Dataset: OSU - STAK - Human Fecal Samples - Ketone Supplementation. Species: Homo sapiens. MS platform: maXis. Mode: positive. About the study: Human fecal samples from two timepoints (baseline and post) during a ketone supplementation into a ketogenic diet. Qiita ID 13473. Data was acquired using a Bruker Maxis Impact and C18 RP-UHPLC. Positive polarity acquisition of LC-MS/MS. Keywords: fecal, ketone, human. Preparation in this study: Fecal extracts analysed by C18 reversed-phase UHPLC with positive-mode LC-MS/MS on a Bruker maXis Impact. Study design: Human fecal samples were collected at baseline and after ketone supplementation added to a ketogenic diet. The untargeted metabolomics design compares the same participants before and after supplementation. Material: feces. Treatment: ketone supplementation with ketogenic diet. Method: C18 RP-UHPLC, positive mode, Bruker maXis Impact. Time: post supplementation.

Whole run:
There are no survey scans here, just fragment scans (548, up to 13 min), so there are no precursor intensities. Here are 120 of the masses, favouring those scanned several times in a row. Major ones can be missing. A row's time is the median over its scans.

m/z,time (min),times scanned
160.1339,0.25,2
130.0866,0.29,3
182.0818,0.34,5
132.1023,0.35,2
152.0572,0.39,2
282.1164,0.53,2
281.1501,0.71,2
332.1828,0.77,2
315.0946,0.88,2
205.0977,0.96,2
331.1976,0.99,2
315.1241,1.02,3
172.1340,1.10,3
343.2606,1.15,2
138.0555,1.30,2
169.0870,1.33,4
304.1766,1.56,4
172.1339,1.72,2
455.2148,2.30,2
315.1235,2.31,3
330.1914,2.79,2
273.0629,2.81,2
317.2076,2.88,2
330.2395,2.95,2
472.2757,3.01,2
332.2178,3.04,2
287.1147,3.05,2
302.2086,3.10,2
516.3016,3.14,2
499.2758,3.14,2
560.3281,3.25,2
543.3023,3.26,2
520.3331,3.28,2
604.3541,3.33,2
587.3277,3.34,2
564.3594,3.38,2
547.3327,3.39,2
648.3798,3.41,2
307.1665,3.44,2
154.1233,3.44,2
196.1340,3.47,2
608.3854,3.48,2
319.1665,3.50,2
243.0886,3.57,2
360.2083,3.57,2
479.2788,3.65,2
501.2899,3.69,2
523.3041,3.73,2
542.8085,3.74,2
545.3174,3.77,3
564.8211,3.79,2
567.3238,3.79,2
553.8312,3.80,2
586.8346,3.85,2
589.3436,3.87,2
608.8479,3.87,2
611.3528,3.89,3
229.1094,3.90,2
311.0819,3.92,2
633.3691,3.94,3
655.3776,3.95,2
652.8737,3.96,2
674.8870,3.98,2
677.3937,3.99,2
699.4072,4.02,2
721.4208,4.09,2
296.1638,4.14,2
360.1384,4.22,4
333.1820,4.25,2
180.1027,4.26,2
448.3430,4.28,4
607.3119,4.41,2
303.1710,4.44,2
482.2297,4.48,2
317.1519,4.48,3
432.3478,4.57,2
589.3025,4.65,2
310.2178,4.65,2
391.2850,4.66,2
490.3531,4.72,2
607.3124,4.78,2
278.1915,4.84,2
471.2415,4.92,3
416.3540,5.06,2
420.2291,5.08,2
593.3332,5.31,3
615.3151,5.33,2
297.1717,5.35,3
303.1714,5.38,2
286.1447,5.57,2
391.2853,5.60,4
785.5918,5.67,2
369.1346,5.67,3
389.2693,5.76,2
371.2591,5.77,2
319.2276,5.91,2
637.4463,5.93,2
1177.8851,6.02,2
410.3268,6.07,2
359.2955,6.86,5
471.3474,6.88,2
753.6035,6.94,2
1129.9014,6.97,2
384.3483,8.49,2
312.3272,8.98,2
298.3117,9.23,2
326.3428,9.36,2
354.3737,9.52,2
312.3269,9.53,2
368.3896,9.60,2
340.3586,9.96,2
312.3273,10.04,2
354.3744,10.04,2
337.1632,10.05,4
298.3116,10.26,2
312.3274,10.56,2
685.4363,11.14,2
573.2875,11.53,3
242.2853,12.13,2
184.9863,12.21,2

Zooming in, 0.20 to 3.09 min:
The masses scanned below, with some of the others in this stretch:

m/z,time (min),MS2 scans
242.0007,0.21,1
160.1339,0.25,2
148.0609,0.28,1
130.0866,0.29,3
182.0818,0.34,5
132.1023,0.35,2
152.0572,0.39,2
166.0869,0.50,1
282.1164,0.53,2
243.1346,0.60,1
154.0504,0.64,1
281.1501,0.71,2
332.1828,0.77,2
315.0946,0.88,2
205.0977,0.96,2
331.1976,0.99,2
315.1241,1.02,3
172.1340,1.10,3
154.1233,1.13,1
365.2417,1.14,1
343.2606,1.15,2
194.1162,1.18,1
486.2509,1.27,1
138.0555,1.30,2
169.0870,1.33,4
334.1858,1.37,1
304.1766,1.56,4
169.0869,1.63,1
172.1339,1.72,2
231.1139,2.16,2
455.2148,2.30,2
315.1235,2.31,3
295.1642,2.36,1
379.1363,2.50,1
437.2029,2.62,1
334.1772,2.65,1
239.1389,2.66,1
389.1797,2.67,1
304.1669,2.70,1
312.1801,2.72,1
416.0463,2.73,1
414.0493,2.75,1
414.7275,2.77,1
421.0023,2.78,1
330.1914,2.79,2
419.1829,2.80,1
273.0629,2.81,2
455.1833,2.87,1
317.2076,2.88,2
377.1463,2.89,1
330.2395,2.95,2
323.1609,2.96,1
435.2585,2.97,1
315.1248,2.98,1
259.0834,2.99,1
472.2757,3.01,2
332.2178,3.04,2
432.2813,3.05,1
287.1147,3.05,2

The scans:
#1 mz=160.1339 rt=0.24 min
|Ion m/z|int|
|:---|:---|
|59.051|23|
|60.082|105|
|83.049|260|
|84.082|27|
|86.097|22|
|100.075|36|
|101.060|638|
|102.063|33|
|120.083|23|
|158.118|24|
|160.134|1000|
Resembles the [M]+ spectrum of Carnitine (C[N+](C)(C)CC(O)CC(=O)O, m/z 162.1125); the precursor differs by +CH2 -O. That gives C8H18NO2+. The link is tentative.
Assigned peaks: 60.082 C3H10N+; 83.049 C5H7O+; 100.075 C5H10NO+; 101.060 C5H9O2+; 160.134 precursor

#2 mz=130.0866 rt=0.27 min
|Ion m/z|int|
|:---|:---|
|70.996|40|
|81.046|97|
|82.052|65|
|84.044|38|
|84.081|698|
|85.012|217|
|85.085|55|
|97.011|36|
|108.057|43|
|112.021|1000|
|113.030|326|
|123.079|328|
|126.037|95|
Ion C6H12NO2+, likely [M+H]+ of C6H11NO2; structure open. Some main peaks are unassigned, so the spectrum may be mixed.

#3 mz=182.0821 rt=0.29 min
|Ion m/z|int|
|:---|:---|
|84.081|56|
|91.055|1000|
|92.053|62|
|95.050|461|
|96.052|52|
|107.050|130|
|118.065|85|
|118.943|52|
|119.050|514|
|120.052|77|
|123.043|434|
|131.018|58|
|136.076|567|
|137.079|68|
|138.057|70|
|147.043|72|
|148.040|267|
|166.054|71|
[M+H]+ of C9H11NO3. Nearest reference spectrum Tyrosine, c1cc(CC(N)C(=O)O)ccc1O; the fit is partial, so an isomer is as likely.
Assigned peaks: 91.055 C7H7+; 95.050 C6H7O+; 107.050 C7H7O+; 118.065 C8H8N+; 119.050 C8H7O+; 123.043 C7H7O2+; 136.076 C8H10NO+

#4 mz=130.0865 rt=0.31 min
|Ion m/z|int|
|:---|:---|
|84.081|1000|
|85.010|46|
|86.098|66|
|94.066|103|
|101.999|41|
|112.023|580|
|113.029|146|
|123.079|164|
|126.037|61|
Ion C6H12NO2+, likely [M+H]+ of C6H11NO2; structure open.
Assigned peaks: 84.081 C5H10N+; 94.066 C6H8N+
Candidates for C6H11NO2 [M+H]+, with the chance of each: cycloleucine, NC1(C(=O)O)CCCC1 (0.14); Pipecolic acid, O=C(O)C1CCCCN1 (0.03); something else (0.83)

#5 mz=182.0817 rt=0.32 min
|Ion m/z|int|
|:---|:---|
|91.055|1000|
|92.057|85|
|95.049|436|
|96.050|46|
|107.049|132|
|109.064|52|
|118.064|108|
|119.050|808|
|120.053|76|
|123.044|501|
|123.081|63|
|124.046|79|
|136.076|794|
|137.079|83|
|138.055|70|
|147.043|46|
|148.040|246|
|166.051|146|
Formula C9H11NO3, ion [M+H]+. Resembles Tyrosine (c1cc(CC(N)C(=O)O)ccc1O) but not peak for peak; possibly an isomer. The isomer 3-Hydroxyphenylalanine (NC(Cc1cccc(O)c1)C(=O)O) fits about as well.
Assigned peaks: 91.055 C7H7+; 95.049 C6H7O+; 107.049 C7H7O+; 109.064 C7H9O+; 118.064 C8H8N+; 119.050 C8H7O+; 123.044 C7H7O2+; 136.076 C8H10NO+; 147.043 C9H7O2+

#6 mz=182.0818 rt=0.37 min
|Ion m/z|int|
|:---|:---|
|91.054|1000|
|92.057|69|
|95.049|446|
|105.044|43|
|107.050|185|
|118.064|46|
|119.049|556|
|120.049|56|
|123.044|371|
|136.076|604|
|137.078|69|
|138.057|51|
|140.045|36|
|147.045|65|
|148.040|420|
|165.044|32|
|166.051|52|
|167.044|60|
Formula C9H11NO3, ion [M+H]+. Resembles Tyrosine (NC(Cc1ccc(O)cc1)C(=O)O) but not peak for peak; possibly an isomer. The isomer 3-Hydroxyphenylalanine (NC(Cc1cccc(O)c1)C(=O)O) fits about as well.
Assigned peaks: 91.054 C7H7+; 95.049 C6H7O+; 107.050 C7H7O+; 118.064 C8H8N+; 119.049 C8H7O+; 123.044 C7H7O2+; 136.076 C8H10NO+; 147.045 C9H7O2+

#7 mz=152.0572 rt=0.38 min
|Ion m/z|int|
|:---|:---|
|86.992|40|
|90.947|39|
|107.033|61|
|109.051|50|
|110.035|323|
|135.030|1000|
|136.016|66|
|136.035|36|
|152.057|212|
Composition C5H6N5O+; not identified further.
Assigned peaks: 109.051 C4H5N4+; 110.035 C4H4N3O+; 135.030 C5H3N4O+; 152.057 precursor

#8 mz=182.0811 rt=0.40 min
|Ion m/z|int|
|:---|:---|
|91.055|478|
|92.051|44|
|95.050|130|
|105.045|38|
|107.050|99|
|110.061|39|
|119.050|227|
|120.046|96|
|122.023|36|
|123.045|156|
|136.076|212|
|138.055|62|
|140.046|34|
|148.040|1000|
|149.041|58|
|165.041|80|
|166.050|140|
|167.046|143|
[M+H]+ of C9H11NO3: Tyrosine, NC(Cc1ccc(O)cc1)C(=O)O.
Assigned peaks: 91.055 C7H7+ benzyl/tropylium; 95.050 C6H7O+ (*c1ccc(O)cc1); 107.050 C7H7O+ hydroxybenzyl; 119.050 C8H7O+; 123.045 C7H7O2+; 136.076 C8H10NO+ tyrosine immonium; 138.055 C7H8NO2+; 148.040 C8H6NO2+; 166.050 C8H8NO3+
Candidates for C9H11NO3 [M+H]+, with the chance of each: Tyrosine, NC(Cc1ccc(O)cc1)C(=O)O (0.94); something else (0.06)

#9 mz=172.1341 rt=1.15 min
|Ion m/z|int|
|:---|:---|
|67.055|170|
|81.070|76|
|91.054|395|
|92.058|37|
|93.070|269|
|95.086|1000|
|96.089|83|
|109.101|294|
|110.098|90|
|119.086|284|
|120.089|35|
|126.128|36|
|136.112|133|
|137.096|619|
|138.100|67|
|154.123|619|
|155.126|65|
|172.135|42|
[M+H]+ of gabapentin (C9H17NO2); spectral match. NCC1(CC(=O)O)CCCCC1.
Assigned peaks: 67.055 C5H7+; 81.070 C6H9+; 91.054 C7H7+; 93.070 C7H9+; 95.086 C7H11+; 109.101 C8H13+; 119.086 C9H11+; 126.128 C8H16N+; 136.112 C9H14N+; 137.096 C9H13O+; 154.123 C9H16NO+; 172.135 precursor

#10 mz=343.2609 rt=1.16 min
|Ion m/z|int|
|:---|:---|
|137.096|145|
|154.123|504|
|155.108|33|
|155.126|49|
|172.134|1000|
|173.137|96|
Appears at about the same time as scan 9, and together they fit one molecule, C9H17NO2, as [M+H]+ there and [2M+H]+ here. So this ion is probably C18H35N2O4+.
Assigned peaks: 137.096 C9H13O+; 154.123 C9H16NO+; 172.134 C9H18NO2+

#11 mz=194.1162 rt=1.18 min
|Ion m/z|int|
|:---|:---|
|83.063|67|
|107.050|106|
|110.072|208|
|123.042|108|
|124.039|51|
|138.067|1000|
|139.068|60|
Elutes with scan 9, and the two masses fit one molecule, C9H17NO2, as [M+H]+ there and [M+Na]+ here. That would make the ion C9H17NNaO2+.

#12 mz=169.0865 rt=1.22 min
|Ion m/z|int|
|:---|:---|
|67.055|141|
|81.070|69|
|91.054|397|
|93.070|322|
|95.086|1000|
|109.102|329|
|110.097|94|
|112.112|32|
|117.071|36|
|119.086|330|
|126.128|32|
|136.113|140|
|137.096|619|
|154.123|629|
Composition C9H13O3+; not identified further.
Assigned peaks: 67.055 C5H7+; 81.070 C6H9+; 91.054 C7H7+; 93.070 C7H9+; 95.086 C7H11+

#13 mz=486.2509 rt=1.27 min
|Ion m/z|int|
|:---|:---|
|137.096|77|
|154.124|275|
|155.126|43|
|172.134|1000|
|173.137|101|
Low-mass fragments fit 154.124 C9H16NO+. Candidate ion formulas, none certain: C24H40NO7S+, score 0.18.

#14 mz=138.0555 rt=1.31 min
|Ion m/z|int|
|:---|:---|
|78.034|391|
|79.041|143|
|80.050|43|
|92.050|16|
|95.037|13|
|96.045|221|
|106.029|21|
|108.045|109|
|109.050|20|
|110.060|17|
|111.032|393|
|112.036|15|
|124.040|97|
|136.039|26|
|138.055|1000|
Composition C7H8NO2+; not identified further.
Assigned peaks: 78.034 C5H4N+; 79.041 C5H5N+•; 80.050 C5H6N+; 96.045 C5H6NO+; 106.029 C6H4NO+; 108.045 C6H6NO+; 110.060 C6H8NO+; 111.032 C5H5NO2+•; 124.040 C6H6NO2+; 138.055 precursor

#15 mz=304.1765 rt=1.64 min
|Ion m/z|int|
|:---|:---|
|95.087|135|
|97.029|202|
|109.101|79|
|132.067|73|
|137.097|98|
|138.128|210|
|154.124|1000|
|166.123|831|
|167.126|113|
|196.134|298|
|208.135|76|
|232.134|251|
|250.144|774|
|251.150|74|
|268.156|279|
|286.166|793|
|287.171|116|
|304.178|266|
Ion C14H26NO6+, likely [M+H]+ of C14H25NO6; structure open.
Assigned peaks: 95.087 C7H11+; 97.029 C5H5O2+; 109.101 C8H13+; 132.067 C5H10NO3+; 137.097 C9H13O+; 138.128 C9H16N+; 154.124 C9H16NO+; 166.123 C10H16NO+; 196.134 C11H18NO2+; 208.135 C12H18NO2+; 232.134 C14H18NO2+; 250.144 C14H20NO3+; 268.156 C14H22NO4+; 286.166 C14H24NO5+; 304.178 precursor
Candidates for C14H25NO6 [M+H]+, with the chance of each: O=C(O)CC1(CNCC2(O)OCC(O)C2O)CCCCC1 (in silico) (0.14); CC(C)CC1CC(=O)N(CC2(O)OCC(O)C(O)C2O)C1 (0.03); something else (0.83)

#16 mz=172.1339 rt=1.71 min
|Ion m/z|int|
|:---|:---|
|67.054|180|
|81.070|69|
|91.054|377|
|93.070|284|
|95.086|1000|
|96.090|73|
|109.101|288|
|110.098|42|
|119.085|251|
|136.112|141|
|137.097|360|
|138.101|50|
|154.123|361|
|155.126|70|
gabapentin, C9H17NO2, [M+H]+, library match (level 2). SMILES NCC1(CC(=O)O)CCCCC1.
Assigned peaks: 81.070 C6H9+; 91.054 C7H7+; 93.070 C7H9+; 95.086 C7H11+; 109.101 C8H13+; 119.085 C9H11+; 136.112 C9H14N+; 137.097 C9H13O+; 154.123 C9H16NO+

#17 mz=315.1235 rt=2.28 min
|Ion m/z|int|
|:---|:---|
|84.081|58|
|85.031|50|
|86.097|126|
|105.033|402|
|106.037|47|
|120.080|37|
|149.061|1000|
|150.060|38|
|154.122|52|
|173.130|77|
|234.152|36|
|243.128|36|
Low-mass fragments fit 86.097 C5H12N+, 84.081 C5H10N+.

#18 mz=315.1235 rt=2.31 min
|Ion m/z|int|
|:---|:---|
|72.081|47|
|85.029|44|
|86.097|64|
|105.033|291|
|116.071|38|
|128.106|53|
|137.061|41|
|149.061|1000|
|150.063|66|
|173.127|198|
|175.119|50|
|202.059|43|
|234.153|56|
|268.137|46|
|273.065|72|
[M+H]+ of C18H18O5, probably Diethylene glycol dibenzoate, O=C(OCCOCCOC(=O)c1ccccc1)c1ccccc1. This scan alone may not settle the call.
Assigned peaks: 85.029 C4H5O2+; 105.033 C7H5O+ benzoyl; 137.061 C8H9O2+ (*COC(=O)c1ccccc1); 149.061 C9H9O2+ (*CCOC(=O)c1ccccc1)
Candidates for C18H18O5 [M+H]+, with the chance of each: Diethylene glycol dibenzoate, O=C(OCCOCCOC(=O)c1ccccc1)c1ccccc1 (0.74); something else (0.26)

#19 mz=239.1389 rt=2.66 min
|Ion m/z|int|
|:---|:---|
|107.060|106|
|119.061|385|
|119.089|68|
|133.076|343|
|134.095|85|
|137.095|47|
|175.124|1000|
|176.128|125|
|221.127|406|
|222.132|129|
Ion C12H19N2O3+, likely [M+H]+ of C12H18N2O3; structure open. Likely class: Carboxylic acids and derivatives.
Assigned peaks: 107.060 C6H7N2+; 119.061 C7H7N2+; 133.076 C8H9N2+; 175.124 C11H15N2+; 221.127 C12H17N2O2+

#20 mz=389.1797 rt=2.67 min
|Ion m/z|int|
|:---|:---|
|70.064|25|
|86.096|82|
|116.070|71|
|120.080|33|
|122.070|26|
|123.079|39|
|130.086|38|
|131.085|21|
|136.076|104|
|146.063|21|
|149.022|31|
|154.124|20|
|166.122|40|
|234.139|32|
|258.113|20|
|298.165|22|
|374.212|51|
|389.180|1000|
Low-mass fragments fit 154.124 C9H16NO+, 116.070 C5H10NO2+, 86.096 C5H12N+, 70.064 C4H8N+.

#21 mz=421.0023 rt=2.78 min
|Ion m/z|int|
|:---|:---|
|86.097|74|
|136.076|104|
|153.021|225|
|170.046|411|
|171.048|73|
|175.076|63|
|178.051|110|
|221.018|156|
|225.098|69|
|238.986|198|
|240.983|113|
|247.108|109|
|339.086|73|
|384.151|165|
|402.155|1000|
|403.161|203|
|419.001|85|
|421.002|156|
Low-mass fragments fit 86.097 C5H12N+.

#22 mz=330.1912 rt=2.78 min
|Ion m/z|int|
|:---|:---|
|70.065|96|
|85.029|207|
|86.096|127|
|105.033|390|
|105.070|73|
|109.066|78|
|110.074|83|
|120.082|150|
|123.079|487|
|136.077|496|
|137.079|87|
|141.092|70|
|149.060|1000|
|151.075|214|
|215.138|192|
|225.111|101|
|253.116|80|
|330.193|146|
Low-mass fragments fit 136.077 C8H10NO+, 109.066 C7H9O+, 105.070 C8H9+, 86.096 C5H12N+, 85.029 C4H5O2+, 70.065 C4H8N+.

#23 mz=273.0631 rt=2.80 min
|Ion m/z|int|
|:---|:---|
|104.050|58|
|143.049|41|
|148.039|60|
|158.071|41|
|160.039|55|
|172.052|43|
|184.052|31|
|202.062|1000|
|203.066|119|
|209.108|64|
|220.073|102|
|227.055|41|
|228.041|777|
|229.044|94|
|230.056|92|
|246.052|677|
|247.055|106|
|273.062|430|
Ion C12H9N4O4+, likely [M+H]+ of C12H8N4O4; structure open.
Assigned peaks: 104.050 C7H6N+; 143.049 C10H7O+; 158.071 C9H8N3+; 172.052 C9H6N3O+; 202.062 C10H8N3O2+; 228.041 C11H6N3O3+; 230.056 C11H8N3O3+; 246.052 C11H8N3O4+; 273.062 precursor
Candidates for C12H8N4O4 [M+H]+, with the chance of each: 10-methyl-2,4-dioxobenzo[g]pteridine-7-carboxylic acid, Cn1c2nc(=O)[nH]c(=O)c-2nc2cc(C(=O)O)ccc21 (0.25); 7-methyl-2,4-dioxo-1H-benzo[g]pteridine-8-carboxylic acid, Cc1cc2nc3c(=O)[nH]c(=O)[nH]c3nc2cc1C(=O)O (0.18); 8-methyl-2,4-dioxo-1H-benzo[g]pteridine-7-carboxylic acid, Cc1cc2nc3[nH]c(=O)[nH]c(=O)c3nc2cc1C(=O)O (0.11); 4-(2,6-dioxo-3,5-dihydropurin-8-yl)benzoic acid, O=C1NC(=O)C2N=C(c3ccc(C(=O)O)cc3)N=C2N1 (0.05); something else (0.41)

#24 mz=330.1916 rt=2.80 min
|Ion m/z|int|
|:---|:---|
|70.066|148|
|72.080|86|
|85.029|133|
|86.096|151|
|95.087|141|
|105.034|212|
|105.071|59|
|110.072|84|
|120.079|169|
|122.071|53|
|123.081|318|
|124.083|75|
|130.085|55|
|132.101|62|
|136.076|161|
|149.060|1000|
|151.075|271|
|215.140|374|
Best ion formula, uncertain: C16H28NO6+. The call may need more than this one scan.
Assigned peaks: 70.066 C4H8N+; 72.080 C4H10N+; 85.029 C4H5O2+; 86.096 C5H12N+; 105.034 C7H5O+; 105.071 C8H9+; 123.081 C8H11O+; 136.076 C8H10NO+; 149.060 C9H9O2+; 151.075 C9H11O2+

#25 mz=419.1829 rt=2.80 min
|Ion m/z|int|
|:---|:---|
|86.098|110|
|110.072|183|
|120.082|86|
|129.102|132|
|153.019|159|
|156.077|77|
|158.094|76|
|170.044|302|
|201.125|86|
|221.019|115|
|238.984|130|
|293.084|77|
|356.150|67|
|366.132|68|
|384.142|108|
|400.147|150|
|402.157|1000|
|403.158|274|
Best ion formula, uncertain: C21H27N2O7+.
Assigned peaks: 86.098 C5H12N+; 120.082 C8H10N+; 129.102 C6H13N2O+; 153.019 C7H5O4+; 170.044 C7H8NO4+; 201.125 C9H17N2O3+; 221.019 C9H5N2O5+; 356.150 C20H22NO5+; 402.157 C21H24NO7+

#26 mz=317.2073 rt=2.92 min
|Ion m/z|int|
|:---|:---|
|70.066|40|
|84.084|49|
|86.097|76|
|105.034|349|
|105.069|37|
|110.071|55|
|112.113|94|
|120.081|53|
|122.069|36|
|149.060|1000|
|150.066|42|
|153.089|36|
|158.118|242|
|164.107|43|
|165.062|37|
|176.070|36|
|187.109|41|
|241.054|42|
Low-mass fragments fit 120.081 C8H10N+, 112.113 C7H14N+, 86.097 C5H12N+. Candidate ion formulas, none certain: C15H29N2O5+, score 0.36.

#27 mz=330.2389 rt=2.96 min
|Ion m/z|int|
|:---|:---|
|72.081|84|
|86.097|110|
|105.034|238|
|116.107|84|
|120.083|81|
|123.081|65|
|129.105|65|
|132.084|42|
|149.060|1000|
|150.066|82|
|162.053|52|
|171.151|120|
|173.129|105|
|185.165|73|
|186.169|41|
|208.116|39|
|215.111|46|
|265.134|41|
Ion C16H32N3O4+, likely [M+H]+ of C16H31N3O4; structure open. This scan alone may not settle the call.
Assigned peaks: 72.081 C4H10N+; 86.097 C5H12N+; 105.034 C7H5O+; 116.107 C6H14NO+; 123.081 C8H11O+; 149.060 C9H9O2+; 171.151 C9H19N2O+; 173.129 C8H17N2O2+; 185.165 C10H21N2O+
Candidates for C16H31N3O4 [M+H]+, with the chance of each: Val-Val-Ile, CCC(C)C(NC(=O)C(NC(=O)C(N)C(C)C)C(C)C)C(=O)O (0.06); Val-Val-Leu, CC(C)CC(NC(=O)C(NC(=O)C(N)C(C)C)C(C)C)C(=O)O (0.04); something else (0.90)

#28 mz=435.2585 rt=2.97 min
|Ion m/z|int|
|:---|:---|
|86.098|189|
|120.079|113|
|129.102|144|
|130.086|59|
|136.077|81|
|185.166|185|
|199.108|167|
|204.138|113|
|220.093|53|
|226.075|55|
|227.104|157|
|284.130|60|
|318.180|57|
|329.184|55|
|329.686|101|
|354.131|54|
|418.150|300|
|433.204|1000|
Low-mass fragments fit 136.077 C8H10NO+, 86.098 C5H12N+.

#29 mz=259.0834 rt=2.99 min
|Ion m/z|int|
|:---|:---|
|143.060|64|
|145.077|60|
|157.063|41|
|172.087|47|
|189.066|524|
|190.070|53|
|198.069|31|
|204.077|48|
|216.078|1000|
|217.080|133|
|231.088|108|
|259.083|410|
Ion C12H11N4O3+, likely [M+H]+ of C12H10N4O3; structure open.
Assigned peaks: 143.060 C9H7N2+; 145.077 C9H9N2+; 172.087 C10H10N3+; 189.066 C10H9N2O2+; 204.077 C10H10N3O2+; 216.078 C11H10N3O2+; 231.088 C11H11N4O2+; 259.083 precursor

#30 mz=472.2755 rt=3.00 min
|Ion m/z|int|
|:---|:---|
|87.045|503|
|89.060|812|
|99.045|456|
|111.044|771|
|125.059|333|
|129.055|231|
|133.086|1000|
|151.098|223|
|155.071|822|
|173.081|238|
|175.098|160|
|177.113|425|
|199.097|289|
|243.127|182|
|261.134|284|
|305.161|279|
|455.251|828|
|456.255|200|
Ion C20H42NO11+, likely [M+NH4]+ of C20H38O11; structure open.
Assigned peaks: 87.045 C4H7O2+; 89.060 C4H9O2+; 99.045 C5H7O2+; 111.044 C6H7O2+; 125.059 C7H9O2+; 129.055 C6H9O3+; 133.086 C6H13O3+; 151.098 C6H15O4+; 155.071 C8H11O3+; 173.081 C8H13O4+; 175.098 C8H15O4+; 177.113 C8H17O4+; 199.097 C10H15O4+; 243.127 C15H17NO2+•; 455.251 C20H39O11+
Candidates for C20H38O11 [M+NH4]+, with the chance of each: OCCOCCOCCOCCOC1COC2C(OCCOCCOCCO)COC12 (in silico) (0.12); OCCOCCOCCOCCOC=COC=COCCOCCOCCOCCO (in silico) (0.03); something else (0.85)

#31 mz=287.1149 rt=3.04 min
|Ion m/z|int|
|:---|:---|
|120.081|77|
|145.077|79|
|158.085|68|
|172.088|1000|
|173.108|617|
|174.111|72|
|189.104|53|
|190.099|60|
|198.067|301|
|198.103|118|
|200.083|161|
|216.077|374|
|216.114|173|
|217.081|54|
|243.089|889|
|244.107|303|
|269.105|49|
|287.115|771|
[M+H]+ of C14H14N4O3, probably 10-(2-hydroxyethyl)-7,8-dimethylbenzo[g]pteridine-2,4-dione, Cc1cc2nc3c(=O)[nH]c(=O)nc-3n(CCO)c2cc1C.
Assigned peaks: 120.081 C8H10N+; 145.077 C9H9N2+; 172.088 C10H10N3+; 173.108 C11H13N2+; 189.104 C11H13N2O+; 190.099 C10H12N3O+; 198.067 C11H8N3O+; 198.103 C12H12N3+; 200.083 C11H10N3O+; 216.077 C11H10N3O2+; 216.114 C12H14N3O+; 243.089 C12H11N4O2+; 244.107 C13H14N3O2+; 269.105 C14H13N4O2+; 287.115 precursor
Candidates for C14H14N4O3 [M+H]+, with the chance of each: 10-(2-hydroxyethyl)-7,8-dimethylbenzo[g]pteridine-2,4-dione, Cc1cc2nc3c(=O)[nH]c(=O)nc-3n(CCO)c2cc1C (0.77); something else (0.23)

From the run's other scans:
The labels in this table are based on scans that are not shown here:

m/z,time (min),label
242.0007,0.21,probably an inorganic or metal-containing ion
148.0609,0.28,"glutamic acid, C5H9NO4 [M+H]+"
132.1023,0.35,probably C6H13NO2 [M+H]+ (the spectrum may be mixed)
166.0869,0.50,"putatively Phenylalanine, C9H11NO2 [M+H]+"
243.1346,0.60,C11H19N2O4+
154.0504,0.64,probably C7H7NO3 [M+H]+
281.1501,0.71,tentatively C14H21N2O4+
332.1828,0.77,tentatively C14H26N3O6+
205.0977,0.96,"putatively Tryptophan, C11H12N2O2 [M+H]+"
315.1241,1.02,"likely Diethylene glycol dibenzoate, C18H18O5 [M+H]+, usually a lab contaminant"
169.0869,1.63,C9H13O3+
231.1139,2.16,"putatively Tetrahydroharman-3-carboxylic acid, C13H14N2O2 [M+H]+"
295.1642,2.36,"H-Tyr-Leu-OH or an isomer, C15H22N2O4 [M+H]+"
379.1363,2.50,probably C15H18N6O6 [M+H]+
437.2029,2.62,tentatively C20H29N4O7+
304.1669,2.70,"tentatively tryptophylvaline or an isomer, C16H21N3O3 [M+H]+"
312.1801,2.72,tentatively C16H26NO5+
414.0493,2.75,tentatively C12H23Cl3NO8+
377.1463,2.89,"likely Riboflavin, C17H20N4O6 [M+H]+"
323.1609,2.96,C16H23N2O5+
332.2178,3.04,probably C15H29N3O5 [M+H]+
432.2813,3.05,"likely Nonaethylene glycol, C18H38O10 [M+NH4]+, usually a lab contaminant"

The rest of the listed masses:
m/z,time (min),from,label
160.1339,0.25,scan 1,C8H18NO2+
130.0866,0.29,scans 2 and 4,probably C6H11NO2 [M+H]+ (the spectrum may be mixed)
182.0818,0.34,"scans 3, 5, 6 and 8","Tyrosine, C9H11NO3 [M+H]+"
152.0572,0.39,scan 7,C5H6N5O+
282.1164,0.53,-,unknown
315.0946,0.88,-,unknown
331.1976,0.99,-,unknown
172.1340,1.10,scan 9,"putatively gabapentin, C9H17NO2 [M+H]+"
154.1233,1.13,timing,probably [M+H-H2O]+ of the molecule that gives 172.1340 (putatively gabapentin)
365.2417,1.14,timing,probably [2M+Na]+ of the molecule that gives 172.1340 (putatively gabapentin)
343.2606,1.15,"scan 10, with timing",probably [2M+H]+ of the molecule that gives 172.1340 (putatively gabapentin)
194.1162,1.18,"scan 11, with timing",probably [M+Na]+ of the molecule that gives 172.1340 (putatively gabapentin)
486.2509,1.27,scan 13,unknown
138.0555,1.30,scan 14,C7H8NO2+
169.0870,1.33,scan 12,C9H13O3+
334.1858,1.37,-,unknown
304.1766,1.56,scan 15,probably C14H25NO6 [M+H]+
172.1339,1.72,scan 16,"putatively gabapentin, C9H17NO2 [M+H]+"
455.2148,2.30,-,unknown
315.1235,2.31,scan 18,"likely Diethylene glycol dibenzoate, C18H18O5 [M+H]+, usually a lab contaminant"
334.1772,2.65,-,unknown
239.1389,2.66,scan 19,probably C12H18N2O3 [M+H]+
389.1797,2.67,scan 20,unknown
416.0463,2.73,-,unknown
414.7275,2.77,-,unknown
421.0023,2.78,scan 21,unknown
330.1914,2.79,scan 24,tentatively C16H28NO6+
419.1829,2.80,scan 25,tentatively C21H27N2O7+
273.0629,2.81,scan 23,probably C12H8N4O4 [M+H]+
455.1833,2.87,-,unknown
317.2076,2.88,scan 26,unknown
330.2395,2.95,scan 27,probably C16H31N3O4 [M+H]+
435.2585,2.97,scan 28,unknown
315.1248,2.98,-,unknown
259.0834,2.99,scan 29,probably C12H10N4O3 [M+H]+
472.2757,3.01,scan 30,"probably C20H38O11 [M+NH4]+, in a PEG-type series, so probably a contaminant"
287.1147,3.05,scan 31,"likely 10-(2-hydroxyethyl)-7,8-dimethylbenzo[g]pteridine-2,4-dione, C14H14N4O3 [M+H]+"

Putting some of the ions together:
- At 1.10 min, 5 masses probably come from one molecule, putatively gabapentin (C9H17NO2): 172.1340 [M+H]+, 194.1162 [M+Na]+, 154.1233 [M+H-H2O]+, 343.2606 [2M+H]+ and 365.2417 [2M+Na]+.